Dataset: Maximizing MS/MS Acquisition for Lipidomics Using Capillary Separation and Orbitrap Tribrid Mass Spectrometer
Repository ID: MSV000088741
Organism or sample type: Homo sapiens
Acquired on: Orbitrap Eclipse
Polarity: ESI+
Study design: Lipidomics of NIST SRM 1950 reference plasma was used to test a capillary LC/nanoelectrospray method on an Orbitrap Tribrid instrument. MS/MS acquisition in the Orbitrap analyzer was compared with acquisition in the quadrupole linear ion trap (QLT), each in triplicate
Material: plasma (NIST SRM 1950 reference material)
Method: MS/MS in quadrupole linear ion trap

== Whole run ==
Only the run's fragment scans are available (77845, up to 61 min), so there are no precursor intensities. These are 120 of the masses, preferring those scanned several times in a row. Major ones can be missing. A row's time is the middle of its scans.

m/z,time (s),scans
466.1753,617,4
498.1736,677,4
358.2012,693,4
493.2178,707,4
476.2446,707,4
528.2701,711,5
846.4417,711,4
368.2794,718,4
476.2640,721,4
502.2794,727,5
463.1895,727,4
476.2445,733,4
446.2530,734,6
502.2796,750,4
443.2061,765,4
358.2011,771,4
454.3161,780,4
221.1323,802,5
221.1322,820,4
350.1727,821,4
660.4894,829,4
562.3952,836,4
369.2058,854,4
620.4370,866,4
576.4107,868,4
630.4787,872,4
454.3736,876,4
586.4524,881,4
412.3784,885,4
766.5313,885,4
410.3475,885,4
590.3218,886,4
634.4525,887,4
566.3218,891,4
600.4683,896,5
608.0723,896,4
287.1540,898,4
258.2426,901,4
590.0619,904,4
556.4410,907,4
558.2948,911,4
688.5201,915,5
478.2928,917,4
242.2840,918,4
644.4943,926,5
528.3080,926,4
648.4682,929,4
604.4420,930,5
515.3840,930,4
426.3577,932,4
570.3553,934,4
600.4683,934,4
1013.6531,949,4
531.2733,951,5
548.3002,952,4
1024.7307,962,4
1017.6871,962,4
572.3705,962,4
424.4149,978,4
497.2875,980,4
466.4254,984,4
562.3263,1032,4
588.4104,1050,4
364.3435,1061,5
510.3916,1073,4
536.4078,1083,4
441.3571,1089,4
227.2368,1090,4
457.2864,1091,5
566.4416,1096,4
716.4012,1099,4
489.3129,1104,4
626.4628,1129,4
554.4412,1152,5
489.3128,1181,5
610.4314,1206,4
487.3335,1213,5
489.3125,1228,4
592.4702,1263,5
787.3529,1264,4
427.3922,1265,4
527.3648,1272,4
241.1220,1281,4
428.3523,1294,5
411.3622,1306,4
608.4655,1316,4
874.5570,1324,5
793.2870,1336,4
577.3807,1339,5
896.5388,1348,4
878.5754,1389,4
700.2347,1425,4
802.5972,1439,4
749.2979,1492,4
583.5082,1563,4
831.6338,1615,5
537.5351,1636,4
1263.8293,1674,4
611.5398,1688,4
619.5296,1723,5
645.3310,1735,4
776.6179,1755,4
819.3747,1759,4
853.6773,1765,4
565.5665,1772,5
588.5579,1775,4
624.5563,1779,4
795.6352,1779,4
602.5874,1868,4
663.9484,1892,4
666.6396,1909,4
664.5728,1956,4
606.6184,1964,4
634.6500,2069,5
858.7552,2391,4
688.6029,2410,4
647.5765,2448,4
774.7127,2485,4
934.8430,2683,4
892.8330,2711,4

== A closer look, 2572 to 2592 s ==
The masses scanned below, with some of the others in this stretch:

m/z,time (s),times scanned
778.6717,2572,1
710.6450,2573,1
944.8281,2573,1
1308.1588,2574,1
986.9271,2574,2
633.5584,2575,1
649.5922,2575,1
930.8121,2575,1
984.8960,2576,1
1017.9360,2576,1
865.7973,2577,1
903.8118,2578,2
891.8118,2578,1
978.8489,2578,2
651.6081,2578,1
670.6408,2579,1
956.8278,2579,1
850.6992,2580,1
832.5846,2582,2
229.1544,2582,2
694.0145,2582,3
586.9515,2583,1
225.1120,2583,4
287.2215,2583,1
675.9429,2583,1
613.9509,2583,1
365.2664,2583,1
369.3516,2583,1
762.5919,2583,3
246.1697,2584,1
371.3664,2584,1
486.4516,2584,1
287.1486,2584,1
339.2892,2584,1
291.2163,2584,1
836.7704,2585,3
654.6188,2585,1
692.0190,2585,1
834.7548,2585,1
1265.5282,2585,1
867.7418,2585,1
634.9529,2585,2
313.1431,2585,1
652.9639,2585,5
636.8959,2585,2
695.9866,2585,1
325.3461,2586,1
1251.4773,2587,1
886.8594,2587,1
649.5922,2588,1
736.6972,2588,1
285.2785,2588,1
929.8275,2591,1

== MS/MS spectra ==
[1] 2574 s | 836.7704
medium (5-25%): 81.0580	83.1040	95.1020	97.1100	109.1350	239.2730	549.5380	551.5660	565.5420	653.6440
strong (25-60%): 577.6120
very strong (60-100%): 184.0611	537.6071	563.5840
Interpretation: Tentative composition C52H102NO6+. A better scan would help confirm this.

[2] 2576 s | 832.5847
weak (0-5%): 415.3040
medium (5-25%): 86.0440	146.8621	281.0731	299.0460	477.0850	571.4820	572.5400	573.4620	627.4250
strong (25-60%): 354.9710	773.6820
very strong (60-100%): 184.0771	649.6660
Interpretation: Tentative composition C48H83NO8P+.

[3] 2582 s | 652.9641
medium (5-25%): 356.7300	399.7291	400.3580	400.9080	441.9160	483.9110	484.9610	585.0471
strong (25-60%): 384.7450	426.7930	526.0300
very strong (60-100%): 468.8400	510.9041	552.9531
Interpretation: Likely inorganic or metal-containing ion.

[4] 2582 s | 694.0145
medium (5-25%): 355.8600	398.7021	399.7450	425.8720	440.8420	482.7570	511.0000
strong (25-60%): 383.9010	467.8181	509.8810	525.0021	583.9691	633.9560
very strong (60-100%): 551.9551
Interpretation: Likely inorganic or metal-containing ion.

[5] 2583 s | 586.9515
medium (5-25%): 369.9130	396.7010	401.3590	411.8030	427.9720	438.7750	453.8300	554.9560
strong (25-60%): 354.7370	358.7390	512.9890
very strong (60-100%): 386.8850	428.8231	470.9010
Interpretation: Likely inorganic or metal-containing ion.

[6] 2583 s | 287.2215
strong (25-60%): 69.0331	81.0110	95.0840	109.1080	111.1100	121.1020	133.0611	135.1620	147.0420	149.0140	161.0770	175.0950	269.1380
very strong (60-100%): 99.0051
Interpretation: Tentative composition C16H31O4+. Much of the strong signal is not assigned to this ion.

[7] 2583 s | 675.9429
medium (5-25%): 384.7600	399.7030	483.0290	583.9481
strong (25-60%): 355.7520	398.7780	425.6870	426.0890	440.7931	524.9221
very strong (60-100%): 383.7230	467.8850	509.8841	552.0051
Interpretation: Likely inorganic or metal-containing ion.

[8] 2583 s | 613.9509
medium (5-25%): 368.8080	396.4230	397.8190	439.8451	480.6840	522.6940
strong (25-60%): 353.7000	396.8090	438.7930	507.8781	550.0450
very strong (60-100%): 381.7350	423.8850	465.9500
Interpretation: Likely inorganic or metal-containing ion.

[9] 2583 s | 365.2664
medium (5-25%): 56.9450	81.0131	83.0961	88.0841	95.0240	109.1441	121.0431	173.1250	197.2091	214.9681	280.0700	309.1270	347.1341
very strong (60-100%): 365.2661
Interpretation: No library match. Formula: undetermined.

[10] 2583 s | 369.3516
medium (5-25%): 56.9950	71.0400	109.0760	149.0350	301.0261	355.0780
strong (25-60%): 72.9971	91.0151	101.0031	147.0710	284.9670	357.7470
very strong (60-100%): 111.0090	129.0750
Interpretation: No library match. Formula: undetermined.

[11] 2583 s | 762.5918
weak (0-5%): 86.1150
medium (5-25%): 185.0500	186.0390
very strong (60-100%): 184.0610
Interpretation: Tentative composition C42H83NO8P+. The selected precursor is its M+2 isotope peak.

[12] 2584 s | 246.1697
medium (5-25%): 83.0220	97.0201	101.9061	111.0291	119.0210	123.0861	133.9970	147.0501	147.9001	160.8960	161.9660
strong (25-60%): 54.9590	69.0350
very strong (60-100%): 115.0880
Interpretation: Tentative composition C12H24NO4+. Much of the strong signal is not assigned to this ion.

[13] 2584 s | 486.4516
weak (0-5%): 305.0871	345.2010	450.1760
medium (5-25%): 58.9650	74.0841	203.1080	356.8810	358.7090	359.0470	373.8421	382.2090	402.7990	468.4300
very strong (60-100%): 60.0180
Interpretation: Tentative composition C29H60NO4+. Much of the strong signal is not assigned to this ion.

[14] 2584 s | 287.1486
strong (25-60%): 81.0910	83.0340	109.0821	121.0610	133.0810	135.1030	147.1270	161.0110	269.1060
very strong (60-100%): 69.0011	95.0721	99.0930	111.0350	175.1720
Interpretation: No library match. Formula: undetermined.

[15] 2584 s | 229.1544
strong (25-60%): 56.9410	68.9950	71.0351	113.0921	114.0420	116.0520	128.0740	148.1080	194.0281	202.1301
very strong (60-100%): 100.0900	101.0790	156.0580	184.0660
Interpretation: Tentative composition C11H21N2O3+. A better scan would help confirm this. Much of the strong signal is not assigned to this ion.

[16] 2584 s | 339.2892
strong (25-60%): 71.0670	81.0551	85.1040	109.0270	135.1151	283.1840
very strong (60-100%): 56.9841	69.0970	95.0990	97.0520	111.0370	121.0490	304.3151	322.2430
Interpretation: Tentative composition C21H39O3+. A better scan would help confirm this. Much of the strong signal is not assigned to this ion.

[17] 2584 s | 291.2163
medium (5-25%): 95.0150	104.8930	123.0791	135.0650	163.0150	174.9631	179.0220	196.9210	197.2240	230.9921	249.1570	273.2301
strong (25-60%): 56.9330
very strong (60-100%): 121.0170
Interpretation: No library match. Formula: undetermined.

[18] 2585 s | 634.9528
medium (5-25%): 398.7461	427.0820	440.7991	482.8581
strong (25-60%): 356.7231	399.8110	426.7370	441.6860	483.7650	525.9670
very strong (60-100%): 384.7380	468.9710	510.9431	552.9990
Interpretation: Likely inorganic or metal-containing ion.

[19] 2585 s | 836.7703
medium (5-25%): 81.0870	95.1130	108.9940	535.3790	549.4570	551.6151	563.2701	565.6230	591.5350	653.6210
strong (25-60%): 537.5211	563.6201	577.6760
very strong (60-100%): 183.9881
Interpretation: Tentative composition C52H102NO6+.

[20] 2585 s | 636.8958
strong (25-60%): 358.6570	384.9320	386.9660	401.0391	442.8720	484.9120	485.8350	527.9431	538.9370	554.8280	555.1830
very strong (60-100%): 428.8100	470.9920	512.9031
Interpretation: Likely inorganic or metal-containing ion.

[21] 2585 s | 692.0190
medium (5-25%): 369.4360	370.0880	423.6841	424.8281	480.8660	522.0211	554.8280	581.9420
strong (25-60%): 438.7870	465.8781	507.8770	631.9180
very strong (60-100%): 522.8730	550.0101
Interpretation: Likely inorganic or metal-containing ion.

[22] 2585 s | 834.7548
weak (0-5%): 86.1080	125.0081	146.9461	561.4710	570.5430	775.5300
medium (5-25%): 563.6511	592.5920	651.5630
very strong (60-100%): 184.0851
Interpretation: Tentative composition C52H100NO6+. Much of the strong signal is not assigned to this ion.

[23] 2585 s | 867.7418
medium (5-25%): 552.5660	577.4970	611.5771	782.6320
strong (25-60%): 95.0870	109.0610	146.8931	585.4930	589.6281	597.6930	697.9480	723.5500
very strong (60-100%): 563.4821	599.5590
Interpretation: Tentative composition C54H100NaO6+. Another ion of the same compound would help confirm this.

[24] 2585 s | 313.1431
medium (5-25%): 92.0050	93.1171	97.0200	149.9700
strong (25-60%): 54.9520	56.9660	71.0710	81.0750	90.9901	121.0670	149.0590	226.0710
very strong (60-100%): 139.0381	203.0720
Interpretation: Tentative composition C19H21O4+. Much of the strong signal is not assigned to this ion.

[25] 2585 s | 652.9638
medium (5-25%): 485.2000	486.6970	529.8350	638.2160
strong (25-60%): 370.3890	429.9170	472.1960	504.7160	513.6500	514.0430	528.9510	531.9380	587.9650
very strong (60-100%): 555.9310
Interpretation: Likely inorganic or metal-containing ion.

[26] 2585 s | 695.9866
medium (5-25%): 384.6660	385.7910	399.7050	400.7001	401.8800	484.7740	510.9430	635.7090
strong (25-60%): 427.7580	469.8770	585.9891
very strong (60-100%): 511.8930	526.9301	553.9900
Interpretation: Likely inorganic or metal-containing ion.

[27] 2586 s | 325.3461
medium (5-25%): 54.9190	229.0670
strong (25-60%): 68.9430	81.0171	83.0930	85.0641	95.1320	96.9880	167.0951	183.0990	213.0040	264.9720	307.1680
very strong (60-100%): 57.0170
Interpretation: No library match. Formula: undetermined.

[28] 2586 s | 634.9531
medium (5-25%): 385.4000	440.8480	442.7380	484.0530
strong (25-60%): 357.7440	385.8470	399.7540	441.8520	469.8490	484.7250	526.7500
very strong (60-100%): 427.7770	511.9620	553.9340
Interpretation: Likely inorganic or metal-containing ion.

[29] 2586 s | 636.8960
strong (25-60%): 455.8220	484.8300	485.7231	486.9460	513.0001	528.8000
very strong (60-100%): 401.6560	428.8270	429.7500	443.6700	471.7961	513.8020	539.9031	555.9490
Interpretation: Likely inorganic or metal-containing ion.

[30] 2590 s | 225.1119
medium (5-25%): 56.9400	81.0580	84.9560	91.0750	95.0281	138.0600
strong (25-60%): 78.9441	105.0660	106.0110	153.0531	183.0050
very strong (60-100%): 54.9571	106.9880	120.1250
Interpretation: Ion formula C12H17O4+; adduct and structure open. A better scan would help confirm this. Much of the strong signal is not assigned to this ion.

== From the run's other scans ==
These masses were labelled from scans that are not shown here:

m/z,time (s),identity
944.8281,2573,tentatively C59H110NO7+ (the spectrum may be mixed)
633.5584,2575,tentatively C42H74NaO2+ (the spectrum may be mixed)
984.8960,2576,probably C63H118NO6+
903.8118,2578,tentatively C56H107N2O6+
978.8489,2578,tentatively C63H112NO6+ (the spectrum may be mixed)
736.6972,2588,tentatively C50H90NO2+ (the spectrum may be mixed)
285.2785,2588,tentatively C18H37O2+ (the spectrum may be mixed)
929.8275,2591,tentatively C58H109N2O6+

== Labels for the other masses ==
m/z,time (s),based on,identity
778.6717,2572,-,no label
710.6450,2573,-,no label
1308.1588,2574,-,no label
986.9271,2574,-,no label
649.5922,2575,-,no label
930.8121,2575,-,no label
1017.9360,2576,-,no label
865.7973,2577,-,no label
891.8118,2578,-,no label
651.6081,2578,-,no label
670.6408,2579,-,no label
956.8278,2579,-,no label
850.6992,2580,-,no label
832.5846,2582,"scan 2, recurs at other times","tentatively C48H83NO8P+ (perhaps background, or a peak's tail)"
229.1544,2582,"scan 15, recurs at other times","tentatively C11H21N2O3+ (the spectrum may be mixed) (perhaps background, or a peak's tail)"
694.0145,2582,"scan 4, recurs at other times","probably an inorganic or metal-containing ion (perhaps background, or a peak's tail)"
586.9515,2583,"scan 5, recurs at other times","probably an inorganic or metal-containing ion (perhaps background, or a peak's tail)"
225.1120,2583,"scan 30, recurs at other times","probably C12H17O4+ (the spectrum may be mixed) (perhaps background, or a peak's tail)"
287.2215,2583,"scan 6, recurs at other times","tentatively C16H31O4+ (the spectrum may be mixed) (perhaps background, or a peak's tail)"
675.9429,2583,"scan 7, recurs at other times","probably an inorganic or metal-containing ion (perhaps background, or a peak's tail)"
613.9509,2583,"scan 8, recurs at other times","probably an inorganic or metal-containing ion (perhaps background, or a peak's tail)"
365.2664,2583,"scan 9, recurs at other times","no label (perhaps background, or a peak's tail)"
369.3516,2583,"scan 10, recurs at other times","no label (perhaps background, or a peak's tail)"
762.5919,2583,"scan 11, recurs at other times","perhaps an isotope peak of C42H83NO8P+ (perhaps background, or a peak's tail)"
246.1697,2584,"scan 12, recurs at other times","tentatively C12H24NO4+ (the spectrum may be mixed) (perhaps background, or a peak's tail)"
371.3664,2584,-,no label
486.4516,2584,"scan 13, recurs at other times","tentatively C29H60NO4+ (the spectrum may be mixed) (perhaps background, or a peak's tail)"
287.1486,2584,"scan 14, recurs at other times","no label (perhaps background, or a peak's tail)"
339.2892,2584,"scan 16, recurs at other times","tentatively C21H39O3+ (the spectrum may be mixed) (perhaps background, or a peak's tail)"
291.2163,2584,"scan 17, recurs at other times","no label (perhaps background, or a peak's tail)"
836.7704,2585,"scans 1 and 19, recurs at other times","tentatively C52H102NO6+ (perhaps background, or a peak's tail)"
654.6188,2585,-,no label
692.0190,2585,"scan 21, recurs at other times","probably an inorganic or metal-containing ion (perhaps background, or a peak's tail)"
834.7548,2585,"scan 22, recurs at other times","tentatively C52H100NO6+ (the spectrum may be mixed) (perhaps background, or a peak's tail)"
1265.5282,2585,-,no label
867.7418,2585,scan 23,tentatively C54H100NaO6+
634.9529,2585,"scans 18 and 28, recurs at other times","probably an inorganic or metal-containing ion (perhaps background, or a peak's tail)"
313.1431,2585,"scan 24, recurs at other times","tentatively C19H21O4+ (the spectrum may be mixed) (perhaps background, or a peak's tail)"
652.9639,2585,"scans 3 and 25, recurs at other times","probably an inorganic or metal-containing ion (perhaps background, or a peak's tail)"
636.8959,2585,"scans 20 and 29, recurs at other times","probably an inorganic or metal-containing ion (perhaps background, or a peak's tail)"
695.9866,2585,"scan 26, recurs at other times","probably an inorganic or metal-containing ion (perhaps background, or a peak's tail)"
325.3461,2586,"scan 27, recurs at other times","no label (perhaps background, or a peak's tail)"
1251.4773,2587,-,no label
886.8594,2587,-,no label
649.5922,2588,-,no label